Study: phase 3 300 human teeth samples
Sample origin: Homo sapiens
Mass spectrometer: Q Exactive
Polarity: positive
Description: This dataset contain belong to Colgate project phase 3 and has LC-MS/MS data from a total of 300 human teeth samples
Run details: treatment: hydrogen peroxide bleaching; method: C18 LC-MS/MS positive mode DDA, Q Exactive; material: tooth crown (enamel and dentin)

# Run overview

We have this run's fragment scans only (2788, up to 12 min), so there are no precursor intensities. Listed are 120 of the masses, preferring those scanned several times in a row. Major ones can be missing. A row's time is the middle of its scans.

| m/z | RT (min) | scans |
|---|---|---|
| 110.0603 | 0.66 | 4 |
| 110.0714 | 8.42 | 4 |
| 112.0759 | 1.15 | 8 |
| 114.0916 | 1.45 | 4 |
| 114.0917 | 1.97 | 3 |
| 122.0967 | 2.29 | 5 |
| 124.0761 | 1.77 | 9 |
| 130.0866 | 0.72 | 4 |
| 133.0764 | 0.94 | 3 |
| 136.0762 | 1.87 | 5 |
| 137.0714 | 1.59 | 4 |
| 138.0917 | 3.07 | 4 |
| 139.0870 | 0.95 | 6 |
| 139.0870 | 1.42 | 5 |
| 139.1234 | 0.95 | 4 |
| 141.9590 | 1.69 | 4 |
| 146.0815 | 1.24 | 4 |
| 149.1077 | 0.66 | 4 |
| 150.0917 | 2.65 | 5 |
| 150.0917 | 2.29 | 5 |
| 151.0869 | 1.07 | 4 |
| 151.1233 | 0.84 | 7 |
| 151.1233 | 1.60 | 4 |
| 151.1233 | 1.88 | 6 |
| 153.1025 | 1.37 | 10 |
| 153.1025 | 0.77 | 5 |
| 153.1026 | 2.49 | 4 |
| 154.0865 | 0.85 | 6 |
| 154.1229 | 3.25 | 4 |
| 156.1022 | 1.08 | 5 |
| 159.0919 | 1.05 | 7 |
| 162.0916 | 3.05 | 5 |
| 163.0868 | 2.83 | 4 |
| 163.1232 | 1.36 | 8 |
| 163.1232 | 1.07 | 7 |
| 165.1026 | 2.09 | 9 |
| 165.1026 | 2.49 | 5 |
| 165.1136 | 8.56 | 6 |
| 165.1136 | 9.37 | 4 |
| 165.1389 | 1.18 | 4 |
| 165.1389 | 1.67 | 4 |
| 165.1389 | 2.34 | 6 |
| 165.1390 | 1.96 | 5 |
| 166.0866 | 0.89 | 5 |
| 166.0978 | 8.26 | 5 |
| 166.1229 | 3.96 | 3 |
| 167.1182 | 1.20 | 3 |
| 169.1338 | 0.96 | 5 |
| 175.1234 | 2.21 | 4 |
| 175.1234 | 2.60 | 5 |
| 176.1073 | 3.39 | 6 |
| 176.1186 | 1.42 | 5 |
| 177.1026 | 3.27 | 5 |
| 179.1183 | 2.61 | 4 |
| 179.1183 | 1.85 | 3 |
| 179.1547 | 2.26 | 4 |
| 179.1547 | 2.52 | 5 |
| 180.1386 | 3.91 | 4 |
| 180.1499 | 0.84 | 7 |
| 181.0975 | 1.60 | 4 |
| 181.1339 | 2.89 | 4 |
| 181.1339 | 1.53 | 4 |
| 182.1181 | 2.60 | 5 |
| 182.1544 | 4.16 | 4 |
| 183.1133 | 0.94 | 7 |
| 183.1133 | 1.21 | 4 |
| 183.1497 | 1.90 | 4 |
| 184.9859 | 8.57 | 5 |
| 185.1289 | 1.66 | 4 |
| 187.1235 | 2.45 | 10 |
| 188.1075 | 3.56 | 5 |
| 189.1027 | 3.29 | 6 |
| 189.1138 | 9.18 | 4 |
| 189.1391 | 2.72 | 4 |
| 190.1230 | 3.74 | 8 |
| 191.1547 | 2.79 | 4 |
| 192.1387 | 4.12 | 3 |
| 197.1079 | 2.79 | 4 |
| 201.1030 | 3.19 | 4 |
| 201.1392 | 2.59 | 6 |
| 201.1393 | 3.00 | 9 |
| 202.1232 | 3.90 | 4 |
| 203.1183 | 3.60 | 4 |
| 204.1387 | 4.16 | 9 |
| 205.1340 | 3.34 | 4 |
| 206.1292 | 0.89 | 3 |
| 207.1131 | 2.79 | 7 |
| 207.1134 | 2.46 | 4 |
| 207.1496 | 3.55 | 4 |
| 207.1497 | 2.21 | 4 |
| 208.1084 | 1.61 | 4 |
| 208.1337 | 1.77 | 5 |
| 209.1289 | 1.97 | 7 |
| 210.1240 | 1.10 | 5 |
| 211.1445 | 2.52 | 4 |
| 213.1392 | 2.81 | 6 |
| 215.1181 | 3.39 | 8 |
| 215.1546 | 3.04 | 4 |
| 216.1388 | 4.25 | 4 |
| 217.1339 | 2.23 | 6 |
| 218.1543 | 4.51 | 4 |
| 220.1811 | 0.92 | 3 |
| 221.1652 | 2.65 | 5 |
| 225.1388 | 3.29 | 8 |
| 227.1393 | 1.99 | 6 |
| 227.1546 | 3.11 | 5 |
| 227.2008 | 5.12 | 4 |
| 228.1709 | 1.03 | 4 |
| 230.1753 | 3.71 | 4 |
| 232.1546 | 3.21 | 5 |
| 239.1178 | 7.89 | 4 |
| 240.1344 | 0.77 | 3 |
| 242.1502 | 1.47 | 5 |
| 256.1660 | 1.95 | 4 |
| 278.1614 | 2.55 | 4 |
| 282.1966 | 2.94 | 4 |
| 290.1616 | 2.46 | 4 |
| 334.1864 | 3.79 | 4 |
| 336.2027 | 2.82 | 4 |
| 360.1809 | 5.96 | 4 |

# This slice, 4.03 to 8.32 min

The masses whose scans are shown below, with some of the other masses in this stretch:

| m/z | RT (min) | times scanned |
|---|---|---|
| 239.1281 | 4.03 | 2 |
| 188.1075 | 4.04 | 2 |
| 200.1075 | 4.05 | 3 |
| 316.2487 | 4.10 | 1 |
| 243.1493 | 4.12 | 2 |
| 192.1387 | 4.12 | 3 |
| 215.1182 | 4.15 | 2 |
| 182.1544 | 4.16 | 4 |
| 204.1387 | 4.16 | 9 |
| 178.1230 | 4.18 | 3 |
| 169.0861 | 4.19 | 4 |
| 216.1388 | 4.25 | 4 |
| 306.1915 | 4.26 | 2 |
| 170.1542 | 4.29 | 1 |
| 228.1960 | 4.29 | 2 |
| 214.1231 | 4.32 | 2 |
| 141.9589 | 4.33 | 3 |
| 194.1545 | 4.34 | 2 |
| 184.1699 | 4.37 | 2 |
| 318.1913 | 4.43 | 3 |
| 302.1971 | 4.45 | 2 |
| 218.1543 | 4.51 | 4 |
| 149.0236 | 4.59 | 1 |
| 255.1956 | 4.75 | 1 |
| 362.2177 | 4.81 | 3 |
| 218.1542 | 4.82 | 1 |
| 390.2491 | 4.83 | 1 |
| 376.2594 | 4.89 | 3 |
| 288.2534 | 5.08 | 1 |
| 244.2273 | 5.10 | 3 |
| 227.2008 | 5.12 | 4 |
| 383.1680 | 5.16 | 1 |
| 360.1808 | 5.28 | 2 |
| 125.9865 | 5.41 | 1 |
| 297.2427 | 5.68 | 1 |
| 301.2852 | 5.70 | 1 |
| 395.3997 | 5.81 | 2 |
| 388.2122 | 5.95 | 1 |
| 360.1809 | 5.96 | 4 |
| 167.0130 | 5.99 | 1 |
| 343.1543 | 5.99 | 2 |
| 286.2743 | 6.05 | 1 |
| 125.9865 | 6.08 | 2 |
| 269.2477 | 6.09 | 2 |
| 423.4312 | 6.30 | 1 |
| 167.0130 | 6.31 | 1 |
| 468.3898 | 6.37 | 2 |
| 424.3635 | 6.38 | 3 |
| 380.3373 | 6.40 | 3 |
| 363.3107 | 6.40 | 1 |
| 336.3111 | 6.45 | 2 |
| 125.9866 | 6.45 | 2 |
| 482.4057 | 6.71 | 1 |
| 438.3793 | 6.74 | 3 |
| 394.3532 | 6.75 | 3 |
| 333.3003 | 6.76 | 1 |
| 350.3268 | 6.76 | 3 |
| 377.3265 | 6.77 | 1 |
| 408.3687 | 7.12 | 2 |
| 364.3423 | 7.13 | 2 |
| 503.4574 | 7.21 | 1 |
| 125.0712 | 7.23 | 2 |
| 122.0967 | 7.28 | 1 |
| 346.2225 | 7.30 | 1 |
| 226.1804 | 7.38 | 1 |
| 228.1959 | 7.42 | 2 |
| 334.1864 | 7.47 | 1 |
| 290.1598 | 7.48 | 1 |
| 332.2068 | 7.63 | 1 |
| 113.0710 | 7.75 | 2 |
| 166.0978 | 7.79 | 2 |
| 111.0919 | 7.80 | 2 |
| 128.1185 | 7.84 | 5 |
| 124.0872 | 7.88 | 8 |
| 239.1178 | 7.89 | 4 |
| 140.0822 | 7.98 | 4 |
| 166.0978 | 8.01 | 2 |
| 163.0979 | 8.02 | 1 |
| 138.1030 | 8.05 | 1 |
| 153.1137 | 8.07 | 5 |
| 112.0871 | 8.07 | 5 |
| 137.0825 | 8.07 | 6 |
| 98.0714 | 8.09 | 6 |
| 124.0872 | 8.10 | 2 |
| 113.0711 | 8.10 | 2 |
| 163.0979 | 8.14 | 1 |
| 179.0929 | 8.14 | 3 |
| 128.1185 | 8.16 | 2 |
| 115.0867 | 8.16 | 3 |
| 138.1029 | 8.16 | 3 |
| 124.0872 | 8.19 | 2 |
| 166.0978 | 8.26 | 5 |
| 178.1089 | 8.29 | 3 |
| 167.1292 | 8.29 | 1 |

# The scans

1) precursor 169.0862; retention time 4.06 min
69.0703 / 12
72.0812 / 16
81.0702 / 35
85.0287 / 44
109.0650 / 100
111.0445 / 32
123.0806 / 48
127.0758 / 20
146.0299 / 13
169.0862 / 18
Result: The ion is C9H13O3+.
Assigned peaks:
69.0703: C5H9+
81.0702: C6H9+
85.0287: C4H5O2+
109.0650: C7H9O+
111.0445: C6H7O2+
123.0806: C8H11O+
127.0758: C7H11O2+
169.0862: precursor

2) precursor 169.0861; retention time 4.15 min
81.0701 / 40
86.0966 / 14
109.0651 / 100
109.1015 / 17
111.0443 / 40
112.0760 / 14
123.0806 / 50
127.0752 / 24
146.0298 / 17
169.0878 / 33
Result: Formula only (level 4): ion C9H13O3+; adduct uncertain.
Assigned peaks:
81.0701: C6H9+
109.0651: C7H9O+
111.0443: C6H7O2+
123.0806: C8H11O+
127.0752: C7H11O2+
169.0878: precursor

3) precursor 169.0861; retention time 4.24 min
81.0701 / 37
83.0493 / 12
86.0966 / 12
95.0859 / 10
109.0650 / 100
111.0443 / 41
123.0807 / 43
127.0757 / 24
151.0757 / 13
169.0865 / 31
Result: Precursor ion composition C9H13O3+; no structure assigned.
Assigned peaks:
81.0701: C6H9+
83.0493: C5H7O+
95.0859: C7H11+
109.0650: C7H9O+
111.0443: C6H7O2+
123.0807: C8H11O+
127.0757: C7H11O2+
151.0757: C9H11O2+
169.0865: precursor

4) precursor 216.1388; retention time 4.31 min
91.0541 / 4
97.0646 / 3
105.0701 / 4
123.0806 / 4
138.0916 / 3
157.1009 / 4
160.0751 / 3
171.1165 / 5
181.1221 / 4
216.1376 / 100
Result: The ion is C14H18NO+.
Assigned peaks:
91.0541: C7H7+
97.0646: C6H9O+
105.0701: C8H9+
123.0806: C8H11O+
138.0916: C8H12NO+
157.1009: C12H13+
160.0751: C10H10NO+
171.1165: C13H15+
216.1376: precursor

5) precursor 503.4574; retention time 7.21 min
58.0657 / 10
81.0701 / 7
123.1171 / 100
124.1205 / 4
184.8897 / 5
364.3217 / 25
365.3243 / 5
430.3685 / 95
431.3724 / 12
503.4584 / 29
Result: Level 4: C32H58N2O2 | [M+H]+.
Assigned peaks:
58.0657: C3H8N+
81.0701: C6H9+
123.1171: C9H15+
364.3217: C23H42NO2+
430.3685: C28H48NO2+
503.4584: precursor

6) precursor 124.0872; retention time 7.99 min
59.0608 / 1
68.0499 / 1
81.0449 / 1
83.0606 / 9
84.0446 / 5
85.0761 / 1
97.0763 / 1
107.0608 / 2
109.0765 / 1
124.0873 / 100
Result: The ion is C6H10N3+.
Assigned peaks:
59.0608: C2H7N2+
68.0499: C4H6N+
81.0449: C4H5N2+
83.0606: C4H7N2+
85.0761: C4H9N2+
97.0763: C5H9N2+
107.0608: C6H7N2+
124.0873: precursor

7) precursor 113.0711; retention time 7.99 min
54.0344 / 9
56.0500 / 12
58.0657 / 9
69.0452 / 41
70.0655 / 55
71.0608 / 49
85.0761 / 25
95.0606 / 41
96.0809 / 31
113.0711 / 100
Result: The ion is C5H9N2O+.
Assigned peaks:
54.0344: C3H4N+
56.0500: C3H6N+
58.0657: C3H8N+
69.0452: C3H5N2+
70.0655: C4H8N+
71.0608: C3H7N2+
85.0761: C4H9N2+
95.0606: C5H7N2+
113.0711: precursor

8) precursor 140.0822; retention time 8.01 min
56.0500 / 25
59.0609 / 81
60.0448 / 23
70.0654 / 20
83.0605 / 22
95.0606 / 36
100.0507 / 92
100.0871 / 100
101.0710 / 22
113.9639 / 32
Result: The ion is C6H10N3O+.
Assigned peaks:
56.0500: C3H6N+
59.0609: C2H7N2+
60.0448: C2H6NO+
70.0654: C4H8N+
83.0605: C4H7N2+
95.0606: C5H7N2+
100.0507: C3H6N3O+
101.0710: C4H9N2O+

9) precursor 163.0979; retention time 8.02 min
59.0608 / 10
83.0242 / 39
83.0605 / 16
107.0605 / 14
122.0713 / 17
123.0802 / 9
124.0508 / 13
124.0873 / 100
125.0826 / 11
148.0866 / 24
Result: The ion is C8H11N4+.
Assigned peaks:
59.0608: C2H7N2+
83.0605: C4H7N2+
107.0605: C6H7N2+
122.0713: C6H8N3+
124.0873: C6H10N3+
125.0826: C5H9N4+

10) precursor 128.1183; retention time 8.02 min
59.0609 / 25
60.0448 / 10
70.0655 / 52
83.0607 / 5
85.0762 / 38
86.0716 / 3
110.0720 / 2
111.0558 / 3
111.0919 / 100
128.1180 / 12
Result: The ion is C6H14N3+.
Chance of each structure for C6H13N3 [M+H]+:
2-(2-methyl-4,5-dihydroimidazol-1-yl)ethanamine, CC1=NCCN1CCN (10%)
not listed (90%)
Assigned peaks:
59.0609: C2H7N2+
70.0655: C4H8N+
83.0607: C4H7N2+
85.0762: C4H9N2+
111.0919: C6H11N2+
128.1180: precursor

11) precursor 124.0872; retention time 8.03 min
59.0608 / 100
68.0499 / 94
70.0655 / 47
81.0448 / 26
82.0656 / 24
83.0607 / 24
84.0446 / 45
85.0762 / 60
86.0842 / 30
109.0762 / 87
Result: The ion is C6H10N3+.
Assigned peaks:
59.0608: C2H7N2+
68.0499: C4H6N+
70.0655: C4H8N+
81.0448: C4H5N2+
82.0656: C5H8N+
83.0607: C4H7N2+
85.0762: C4H9N2+

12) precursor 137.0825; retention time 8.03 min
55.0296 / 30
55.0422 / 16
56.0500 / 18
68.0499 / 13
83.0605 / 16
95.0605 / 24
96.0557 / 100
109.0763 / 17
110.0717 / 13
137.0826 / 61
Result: The ion is C6H9N4+.
Assigned peaks:
55.0296: C2H3N2+
56.0500: C3H6N+
68.0499: C4H6N+
83.0605: C4H7N2+
95.0605: C5H7N2+
96.0557: C4H6N3+
110.0717: C5H8N3+
137.0826: precursor

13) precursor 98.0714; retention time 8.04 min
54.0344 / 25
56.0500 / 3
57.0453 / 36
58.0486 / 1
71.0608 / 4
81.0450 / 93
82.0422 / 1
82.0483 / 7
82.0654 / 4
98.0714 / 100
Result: The ion is C4H8N3+.
Assigned peaks:
54.0344: C3H4N+
57.0453: C2H5N2+
81.0450: C4H5N2+
98.0714: precursor

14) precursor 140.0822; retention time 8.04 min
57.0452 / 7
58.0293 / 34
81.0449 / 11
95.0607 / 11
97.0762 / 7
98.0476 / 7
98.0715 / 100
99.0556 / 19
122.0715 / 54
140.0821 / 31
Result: C6H10N3O+; most likely C6H9N3O as [M+H]+. No structure assigned.
Assigned peaks:
57.0452: C2H5N2+
58.0293: C2H4NO+
81.0449: C4H5N2+
95.0607: C5H7N2+
97.0762: C5H9N2+
98.0715: C4H8N3+
99.0556: C4H7N2O+
122.0715: C6H8N3+
140.0821: precursor

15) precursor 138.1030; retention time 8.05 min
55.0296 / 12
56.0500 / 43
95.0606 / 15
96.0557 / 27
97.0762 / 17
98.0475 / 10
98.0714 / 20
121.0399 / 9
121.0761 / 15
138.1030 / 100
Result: The ion is C7H12N3+.
Assigned peaks:
55.0296: C2H3N2+
56.0500: C3H6N+
95.0606: C5H7N2+
96.0557: C4H6N3+
97.0762: C5H9N2+
98.0714: C4H8N3+
121.0761: C7H9N2+
138.1030: precursor

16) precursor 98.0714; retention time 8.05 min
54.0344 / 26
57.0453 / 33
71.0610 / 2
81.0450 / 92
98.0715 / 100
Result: The ion is C4H8N3+.
Assigned peaks:
54.0344: C3H4N+
57.0453: C2H5N2+
81.0450: C4H5N2+
98.0715: precursor

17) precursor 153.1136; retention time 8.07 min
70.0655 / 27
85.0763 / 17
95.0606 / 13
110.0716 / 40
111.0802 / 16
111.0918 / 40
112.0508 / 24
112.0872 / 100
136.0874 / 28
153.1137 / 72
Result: The ion is C7H13N4+.
Assigned peaks:
70.0655: C4H8N+
85.0763: C4H9N2+
95.0606: C5H7N2+
110.0716: C5H8N3+
111.0918: C6H11N2+
112.0872: C5H10N3+
136.0874: C7H10N3+
153.1137: precursor

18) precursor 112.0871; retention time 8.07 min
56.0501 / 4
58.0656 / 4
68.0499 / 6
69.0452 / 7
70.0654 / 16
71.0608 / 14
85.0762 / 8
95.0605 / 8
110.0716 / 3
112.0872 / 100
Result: The ion is C5H10N3+.
Assigned peaks:
56.0501: C3H6N+
58.0656: C3H8N+
68.0499: C4H6N+
69.0452: C3H5N2+
70.0654: C4H8N+
71.0608: C3H7N2+
85.0762: C4H9N2+
95.0605: C5H7N2+
112.0872: precursor

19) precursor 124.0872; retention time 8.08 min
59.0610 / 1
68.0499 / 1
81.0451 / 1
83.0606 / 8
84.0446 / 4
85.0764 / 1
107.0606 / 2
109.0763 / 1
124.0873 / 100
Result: The ion is C6H10N3+.
Assigned peaks:
59.0610: C2H7N2+
68.0499: C4H6N+
81.0451: C4H5N2+
83.0606: C4H7N2+
85.0764: C4H9N2+
107.0606: C6H7N2+
124.0873: precursor

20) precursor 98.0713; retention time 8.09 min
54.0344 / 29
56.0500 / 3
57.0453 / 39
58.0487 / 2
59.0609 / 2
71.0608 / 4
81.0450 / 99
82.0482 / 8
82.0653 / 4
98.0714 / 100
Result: The ion is C4H8N3+.
Assigned peaks:
54.0344: C3H4N+
57.0453: C2H5N2+
81.0450: C4H5N2+
98.0714: precursor

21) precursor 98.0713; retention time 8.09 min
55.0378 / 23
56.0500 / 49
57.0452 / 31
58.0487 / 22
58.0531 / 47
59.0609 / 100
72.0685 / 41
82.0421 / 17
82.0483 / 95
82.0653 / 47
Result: The ion is C4H8N3+.
Assigned peaks:
56.0500: C3H6N+
57.0452: C2H5N2+
59.0609: C2H7N2+

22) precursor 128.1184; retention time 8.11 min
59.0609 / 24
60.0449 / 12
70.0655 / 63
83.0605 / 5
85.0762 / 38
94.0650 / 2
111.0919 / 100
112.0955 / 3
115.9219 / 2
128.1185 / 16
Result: The ion is C6H14N3+.
Chance of each structure for C6H13N3 [M+H]+:
2-(2-methyl-4,5-dihydroimidazol-1-yl)ethanamine, CC1=NCCN1CCN (10%)
not listed (90%)
Assigned peaks:
59.0609: C2H7N2+
70.0655: C4H8N+
83.0605: C4H7N2+
85.0762: C4H9N2+
111.0919: C6H11N2+
128.1185: precursor

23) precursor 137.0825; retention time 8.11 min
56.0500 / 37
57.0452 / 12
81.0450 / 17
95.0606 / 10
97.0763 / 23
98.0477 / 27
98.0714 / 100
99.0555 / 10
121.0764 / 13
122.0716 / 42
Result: The ion is C6H9N4+.
Assigned peaks:
56.0500: C3H6N+
57.0452: C2H5N2+
81.0450: C4H5N2+
95.0606: C5H7N2+
97.0763: C5H9N2+
98.0714: C4H8N3+

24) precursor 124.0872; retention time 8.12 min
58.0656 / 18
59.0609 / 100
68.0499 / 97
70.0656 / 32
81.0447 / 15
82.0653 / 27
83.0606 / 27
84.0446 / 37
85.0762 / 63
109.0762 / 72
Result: The ion is C6H10N3+.
Assigned peaks:
58.0656: C3H8N+
59.0609: C2H7N2+
68.0499: C4H6N+
70.0656: C4H8N+
81.0447: C4H5N2+
82.0653: C5H8N+
83.0606: C4H7N2+
85.0762: C4H9N2+

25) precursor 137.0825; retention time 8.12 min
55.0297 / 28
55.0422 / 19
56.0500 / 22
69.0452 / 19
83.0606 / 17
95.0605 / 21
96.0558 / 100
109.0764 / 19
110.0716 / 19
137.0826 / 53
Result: The ion is C6H9N4+.
Assigned peaks:
55.0297: C2H3N2+
56.0500: C3H6N+
69.0452: C3H5N2+
83.0606: C4H7N2+
95.0605: C5H7N2+
96.0558: C4H6N3+
110.0716: C5H8N3+
137.0826: precursor

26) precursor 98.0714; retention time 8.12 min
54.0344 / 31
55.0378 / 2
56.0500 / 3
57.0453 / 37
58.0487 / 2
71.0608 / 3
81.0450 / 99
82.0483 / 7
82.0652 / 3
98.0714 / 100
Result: The ion is C4H8N3+.
Assigned peaks:
54.0344: C3H4N+
57.0453: C2H5N2+
81.0450: C4H5N2+
98.0714: precursor

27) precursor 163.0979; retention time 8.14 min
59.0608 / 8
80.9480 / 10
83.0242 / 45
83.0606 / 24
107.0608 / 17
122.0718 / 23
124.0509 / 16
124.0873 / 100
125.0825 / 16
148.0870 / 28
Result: The ion is C8H11N4+.
Assigned peaks:
59.0608: C2H7N2+
83.0606: C4H7N2+
107.0608: C6H7N2+
122.0718: C6H8N3+
124.0873: C6H10N3+
125.0825: C5H9N4+

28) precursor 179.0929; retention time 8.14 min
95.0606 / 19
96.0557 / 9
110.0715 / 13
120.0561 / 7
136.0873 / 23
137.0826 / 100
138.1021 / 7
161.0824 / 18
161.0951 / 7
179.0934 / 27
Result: C8H11N4O+; most likely C8H10N4O as [M+H]+. No structure assigned.
Chance of each structure for C8H10N4O [M+H]+:
N-[(Z)-1-pyrazin-2-ylethylideneamino]acetamide, CC(=O)NN=C(C)c1cnccn1 (11%)
not listed (89%)
Assigned peaks:
95.0606: C5H7N2+
96.0557: C4H6N3+
110.0715: C5H8N3+
120.0561: C6H6N3+
136.0873: C7H10N3+
137.0826: C6H9N4+
161.0824: C8H9N4+
179.0934: precursor

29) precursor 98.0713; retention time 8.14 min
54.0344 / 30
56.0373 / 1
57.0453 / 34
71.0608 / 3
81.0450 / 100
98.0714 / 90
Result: The ion is C4H8N3+.
Assigned peaks:
54.0344: C3H4N+
57.0453: C2H5N2+
81.0450: C4H5N2+
98.0714: precursor

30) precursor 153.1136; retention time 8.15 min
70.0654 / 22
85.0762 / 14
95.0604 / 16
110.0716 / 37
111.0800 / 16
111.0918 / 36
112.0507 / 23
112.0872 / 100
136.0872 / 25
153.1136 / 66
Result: The ion is C7H13N4+.
Assigned peaks:
70.0654: C4H8N+
85.0762: C4H9N2+
95.0604: C5H7N2+
110.0716: C5H8N3+
111.0918: C6H11N2+
112.0872: C5H10N3+
136.0872: C7H10N3+
153.1136: precursor

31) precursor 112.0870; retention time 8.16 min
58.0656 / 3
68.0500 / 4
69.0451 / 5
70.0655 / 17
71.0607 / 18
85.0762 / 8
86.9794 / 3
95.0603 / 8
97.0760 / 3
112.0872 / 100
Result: The ion is C5H10N3+.
Assigned peaks:
58.0656: C3H8N+
68.0500: C4H6N+
69.0451: C3H5N2+
70.0655: C4H8N+
71.0607: C3H7N2+
85.0762: C4H9N2+
95.0603: C5H7N2+
112.0872: precursor

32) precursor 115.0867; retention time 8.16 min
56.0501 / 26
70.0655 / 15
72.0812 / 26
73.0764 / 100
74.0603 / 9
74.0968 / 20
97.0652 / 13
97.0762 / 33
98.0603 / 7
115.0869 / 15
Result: C5H11N2O+; most likely C5H10N2O as [M+H]+. No structure assigned.
Assigned peaks:
56.0501: C3H6N+
70.0655: C4H8N+
72.0812: C4H10N+
73.0764: C3H9N2+
74.0603: C3H8NO+
97.0762: C5H9N2+
98.0603: C5H8NO+
115.0869: precursor

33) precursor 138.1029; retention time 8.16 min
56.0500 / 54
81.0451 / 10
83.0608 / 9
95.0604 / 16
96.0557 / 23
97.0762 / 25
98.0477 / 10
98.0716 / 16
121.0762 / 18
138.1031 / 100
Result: The ion is C7H12N3+.
Assigned peaks:
56.0500: C3H6N+
81.0451: C4H5N2+
83.0608: C4H7N2+
95.0604: C5H7N2+
96.0557: C4H6N3+
97.0762: C5H9N2+
98.0716: C4H8N3+
121.0762: C7H9N2+
138.1031: precursor

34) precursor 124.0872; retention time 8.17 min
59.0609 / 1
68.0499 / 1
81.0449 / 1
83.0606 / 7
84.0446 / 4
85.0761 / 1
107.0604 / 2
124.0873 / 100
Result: The ion is C6H10N3+.
Assigned peaks:
59.0609: C2H7N2+
68.0499: C4H6N+
81.0449: C4H5N2+
83.0606: C4H7N2+
85.0761: C4H9N2+
107.0604: C6H7N2+
124.0873: precursor

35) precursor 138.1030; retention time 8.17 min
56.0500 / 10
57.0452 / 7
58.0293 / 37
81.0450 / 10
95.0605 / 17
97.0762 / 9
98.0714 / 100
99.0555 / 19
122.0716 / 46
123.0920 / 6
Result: The ion is C7H12N3+.
Assigned peaks:
56.0500: C3H6N+
57.0452: C2H5N2+
81.0450: C4H5N2+
95.0605: C5H7N2+
97.0762: C5H9N2+
98.0714: C4H8N3+
122.0716: C6H8N3+

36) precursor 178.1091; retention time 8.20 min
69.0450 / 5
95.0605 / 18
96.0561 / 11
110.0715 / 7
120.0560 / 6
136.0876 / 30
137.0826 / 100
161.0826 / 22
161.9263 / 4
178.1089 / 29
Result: The ion is C8H12N5+.
Assigned peaks:
69.0450: C3H5N2+
95.0605: C5H7N2+
96.0561: C4H6N3+
110.0715: C5H8N3+
120.0560: C6H6N3+
136.0876: C7H10N3+
137.0826: C6H9N4+
161.0826: C8H9N4+
178.1089: precursor

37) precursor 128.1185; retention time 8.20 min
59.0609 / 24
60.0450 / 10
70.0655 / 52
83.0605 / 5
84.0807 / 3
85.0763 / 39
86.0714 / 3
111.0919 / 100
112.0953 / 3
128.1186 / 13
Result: The ion is C6H14N3+.
Chance of each structure for C6H13N3 [M+H]+:
2-(2-methyl-4,5-dihydroimidazol-1-yl)ethanamine, CC1=NCCN1CCN (10%)
not listed (90%)
Assigned peaks:
59.0609: C2H7N2+
70.0655: C4H8N+
83.0605: C4H7N2+
85.0763: C4H9N2+
111.0919: C6H11N2+
128.1186: precursor

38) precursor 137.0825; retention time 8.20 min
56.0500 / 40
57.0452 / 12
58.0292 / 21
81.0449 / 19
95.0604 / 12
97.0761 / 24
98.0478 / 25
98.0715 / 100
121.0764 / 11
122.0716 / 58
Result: The ion is C6H9N4+.
Assigned peaks:
56.0500: C3H6N+
57.0452: C2H5N2+
81.0449: C4H5N2+
95.0604: C5H7N2+
97.0761: C5H9N2+
98.0715: C4H8N3+

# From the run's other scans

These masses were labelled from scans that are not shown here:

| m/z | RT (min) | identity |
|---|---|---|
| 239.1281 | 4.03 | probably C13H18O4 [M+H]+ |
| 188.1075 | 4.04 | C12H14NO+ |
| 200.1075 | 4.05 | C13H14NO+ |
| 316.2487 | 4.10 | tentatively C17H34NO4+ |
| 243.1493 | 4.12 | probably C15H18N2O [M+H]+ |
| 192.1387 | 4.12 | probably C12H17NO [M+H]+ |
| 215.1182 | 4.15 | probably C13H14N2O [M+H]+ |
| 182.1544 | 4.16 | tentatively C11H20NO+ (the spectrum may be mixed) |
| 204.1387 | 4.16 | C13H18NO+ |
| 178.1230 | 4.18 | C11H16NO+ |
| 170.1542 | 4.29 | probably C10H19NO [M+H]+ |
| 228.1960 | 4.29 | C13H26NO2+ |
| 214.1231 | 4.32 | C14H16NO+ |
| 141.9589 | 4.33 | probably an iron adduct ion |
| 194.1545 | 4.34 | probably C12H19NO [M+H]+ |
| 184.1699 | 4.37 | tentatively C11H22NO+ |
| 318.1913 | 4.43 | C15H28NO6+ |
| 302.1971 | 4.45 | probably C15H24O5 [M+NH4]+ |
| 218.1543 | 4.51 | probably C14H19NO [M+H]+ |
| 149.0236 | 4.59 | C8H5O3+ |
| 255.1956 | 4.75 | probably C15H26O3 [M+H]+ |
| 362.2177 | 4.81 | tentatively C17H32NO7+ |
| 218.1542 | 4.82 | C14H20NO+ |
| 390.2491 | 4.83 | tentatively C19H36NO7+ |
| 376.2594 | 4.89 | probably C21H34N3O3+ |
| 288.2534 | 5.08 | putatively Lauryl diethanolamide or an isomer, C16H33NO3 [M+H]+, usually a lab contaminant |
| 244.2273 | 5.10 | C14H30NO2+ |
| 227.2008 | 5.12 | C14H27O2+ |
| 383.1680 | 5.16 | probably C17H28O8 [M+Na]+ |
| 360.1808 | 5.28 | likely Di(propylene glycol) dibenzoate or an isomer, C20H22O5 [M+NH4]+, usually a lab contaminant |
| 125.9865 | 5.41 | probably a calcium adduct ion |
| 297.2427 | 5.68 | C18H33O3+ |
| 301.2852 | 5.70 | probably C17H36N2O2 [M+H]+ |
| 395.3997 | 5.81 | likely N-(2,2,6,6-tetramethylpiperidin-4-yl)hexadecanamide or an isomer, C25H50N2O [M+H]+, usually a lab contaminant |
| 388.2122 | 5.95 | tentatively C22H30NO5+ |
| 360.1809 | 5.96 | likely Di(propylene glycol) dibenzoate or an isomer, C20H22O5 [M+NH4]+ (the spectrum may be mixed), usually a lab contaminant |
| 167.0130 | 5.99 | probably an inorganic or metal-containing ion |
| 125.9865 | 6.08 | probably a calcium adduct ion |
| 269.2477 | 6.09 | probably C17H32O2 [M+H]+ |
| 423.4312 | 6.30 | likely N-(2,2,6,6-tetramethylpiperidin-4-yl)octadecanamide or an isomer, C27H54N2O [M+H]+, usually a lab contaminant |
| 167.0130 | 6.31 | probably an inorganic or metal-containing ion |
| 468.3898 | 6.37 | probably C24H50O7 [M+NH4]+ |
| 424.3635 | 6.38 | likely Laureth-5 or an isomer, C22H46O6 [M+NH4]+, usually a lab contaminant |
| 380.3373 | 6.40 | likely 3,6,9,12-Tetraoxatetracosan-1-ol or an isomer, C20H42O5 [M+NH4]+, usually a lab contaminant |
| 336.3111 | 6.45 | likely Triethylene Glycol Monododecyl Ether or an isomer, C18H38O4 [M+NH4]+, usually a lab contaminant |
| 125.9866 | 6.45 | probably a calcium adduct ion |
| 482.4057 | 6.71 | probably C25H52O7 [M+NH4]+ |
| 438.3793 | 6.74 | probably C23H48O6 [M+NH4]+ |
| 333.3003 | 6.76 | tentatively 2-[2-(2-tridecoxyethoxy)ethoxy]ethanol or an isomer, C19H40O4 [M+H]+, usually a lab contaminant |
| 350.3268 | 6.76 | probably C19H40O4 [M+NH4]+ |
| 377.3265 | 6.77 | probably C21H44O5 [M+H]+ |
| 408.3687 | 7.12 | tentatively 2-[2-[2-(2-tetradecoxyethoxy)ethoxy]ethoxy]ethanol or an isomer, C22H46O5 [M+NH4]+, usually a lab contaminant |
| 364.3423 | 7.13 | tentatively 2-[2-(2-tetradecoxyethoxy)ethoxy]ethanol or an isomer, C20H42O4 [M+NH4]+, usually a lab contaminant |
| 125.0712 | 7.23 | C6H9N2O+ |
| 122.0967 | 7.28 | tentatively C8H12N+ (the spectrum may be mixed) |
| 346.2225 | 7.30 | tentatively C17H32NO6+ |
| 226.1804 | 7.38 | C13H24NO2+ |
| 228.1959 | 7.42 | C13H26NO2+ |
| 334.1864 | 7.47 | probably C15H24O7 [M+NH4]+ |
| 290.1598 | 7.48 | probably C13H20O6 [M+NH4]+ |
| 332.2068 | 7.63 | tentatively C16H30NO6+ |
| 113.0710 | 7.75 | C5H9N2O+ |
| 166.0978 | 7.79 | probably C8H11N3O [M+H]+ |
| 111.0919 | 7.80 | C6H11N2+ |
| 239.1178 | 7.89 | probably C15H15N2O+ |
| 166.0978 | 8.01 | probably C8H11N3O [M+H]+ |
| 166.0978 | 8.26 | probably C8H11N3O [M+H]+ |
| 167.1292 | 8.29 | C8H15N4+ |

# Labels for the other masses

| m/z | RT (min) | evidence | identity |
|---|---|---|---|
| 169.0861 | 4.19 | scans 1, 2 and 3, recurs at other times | C9H13O3+ (perhaps background, or a peak's tail) |
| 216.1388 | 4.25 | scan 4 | C14H18NO+ |
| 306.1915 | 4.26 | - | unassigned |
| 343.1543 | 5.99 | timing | probably [M+H]+ of the molecule that gives 360.1809 (likely Di(propylene glycol) dibenzoate or an isomer), usually a lab contaminant |
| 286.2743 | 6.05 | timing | probably [M+NH4]+ of the molecule that gives 269.2477 (C17H32O2) |
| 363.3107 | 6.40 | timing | probably [M+H]+ of the molecule that gives 380.3373 (likely 3,6,9,12-Tetraoxatetracosan-1-ol or an isomer), usually a lab contaminant |
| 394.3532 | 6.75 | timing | probably [M+NH4]+ of the molecule that gives 377.3265 (C21H44O5) |
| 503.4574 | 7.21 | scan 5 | probably C32H58N2O2 [M+H]+ |
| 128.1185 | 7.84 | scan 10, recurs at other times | C6H14N3+ (perhaps background, or a peak's tail) |
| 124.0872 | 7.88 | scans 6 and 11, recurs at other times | C6H10N3+ (perhaps background, or a peak's tail) |
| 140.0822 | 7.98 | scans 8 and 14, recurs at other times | probably C6H9N3O [M+H]+ (perhaps background, or a peak's tail) |
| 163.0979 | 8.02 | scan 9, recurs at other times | C8H11N4+ (perhaps background, or a peak's tail) |
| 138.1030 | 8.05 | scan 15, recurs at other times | C7H12N3+ (perhaps background, or a peak's tail) |
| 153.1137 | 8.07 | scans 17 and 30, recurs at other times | C7H13N4+ (perhaps background, or a peak's tail) |
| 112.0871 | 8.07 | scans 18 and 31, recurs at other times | C5H10N3+ (perhaps background, or a peak's tail) |
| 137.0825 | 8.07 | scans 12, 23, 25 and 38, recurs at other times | C6H9N4+ (perhaps background, or a peak's tail) |
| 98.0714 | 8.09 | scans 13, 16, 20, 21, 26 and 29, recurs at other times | C4H8N3+ (perhaps background, or a peak's tail) |
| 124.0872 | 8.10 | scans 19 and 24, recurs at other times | C6H10N3+ (perhaps background, or a peak's tail) |
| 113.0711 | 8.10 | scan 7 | C5H9N2O+ |
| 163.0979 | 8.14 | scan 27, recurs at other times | C8H11N4+ (perhaps background, or a peak's tail) |
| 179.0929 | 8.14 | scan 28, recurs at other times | probably C8H10N4O [M+H]+ (perhaps background, or a peak's tail) |
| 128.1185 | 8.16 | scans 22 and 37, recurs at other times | C6H14N3+ (perhaps background, or a peak's tail) |
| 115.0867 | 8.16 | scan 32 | probably C5H10N2O [M+H]+ |
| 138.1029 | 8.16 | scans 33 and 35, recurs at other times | C7H12N3+ (perhaps background, or a peak's tail) |
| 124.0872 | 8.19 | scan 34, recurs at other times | C6H10N3+ (perhaps background, or a peak's tail) |
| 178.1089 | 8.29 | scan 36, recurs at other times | C8H12N5+ (perhaps background, or a peak's tail) |

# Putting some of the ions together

- At 5.96 min, 2 masses probably come from one molecule, likely Di(propylene glycol) dibenzoate or an isomer (C20H22O5), usually a lab contaminant: 360.1809 [M+NH4]+ and 343.1543 [M+H]+.
- At 6.09 min, 2 masses probably come from one molecule, C17H32O2: 269.2477 [M+H]+ and 286.2743 [M+NH4]+.
- At 6.40 min, 2 masses probably come from one molecule, likely 3,6,9,12-Tetraoxatetracosan-1-ol or an isomer (C20H42O5), usually a lab contaminant: 380.3373 [M+NH4]+ and 363.3107 [M+H]+.
- At 6.77 min, 2 masses probably come from one molecule, C21H44O5: 377.3265 [M+H]+ and 394.3532 [M+NH4]+.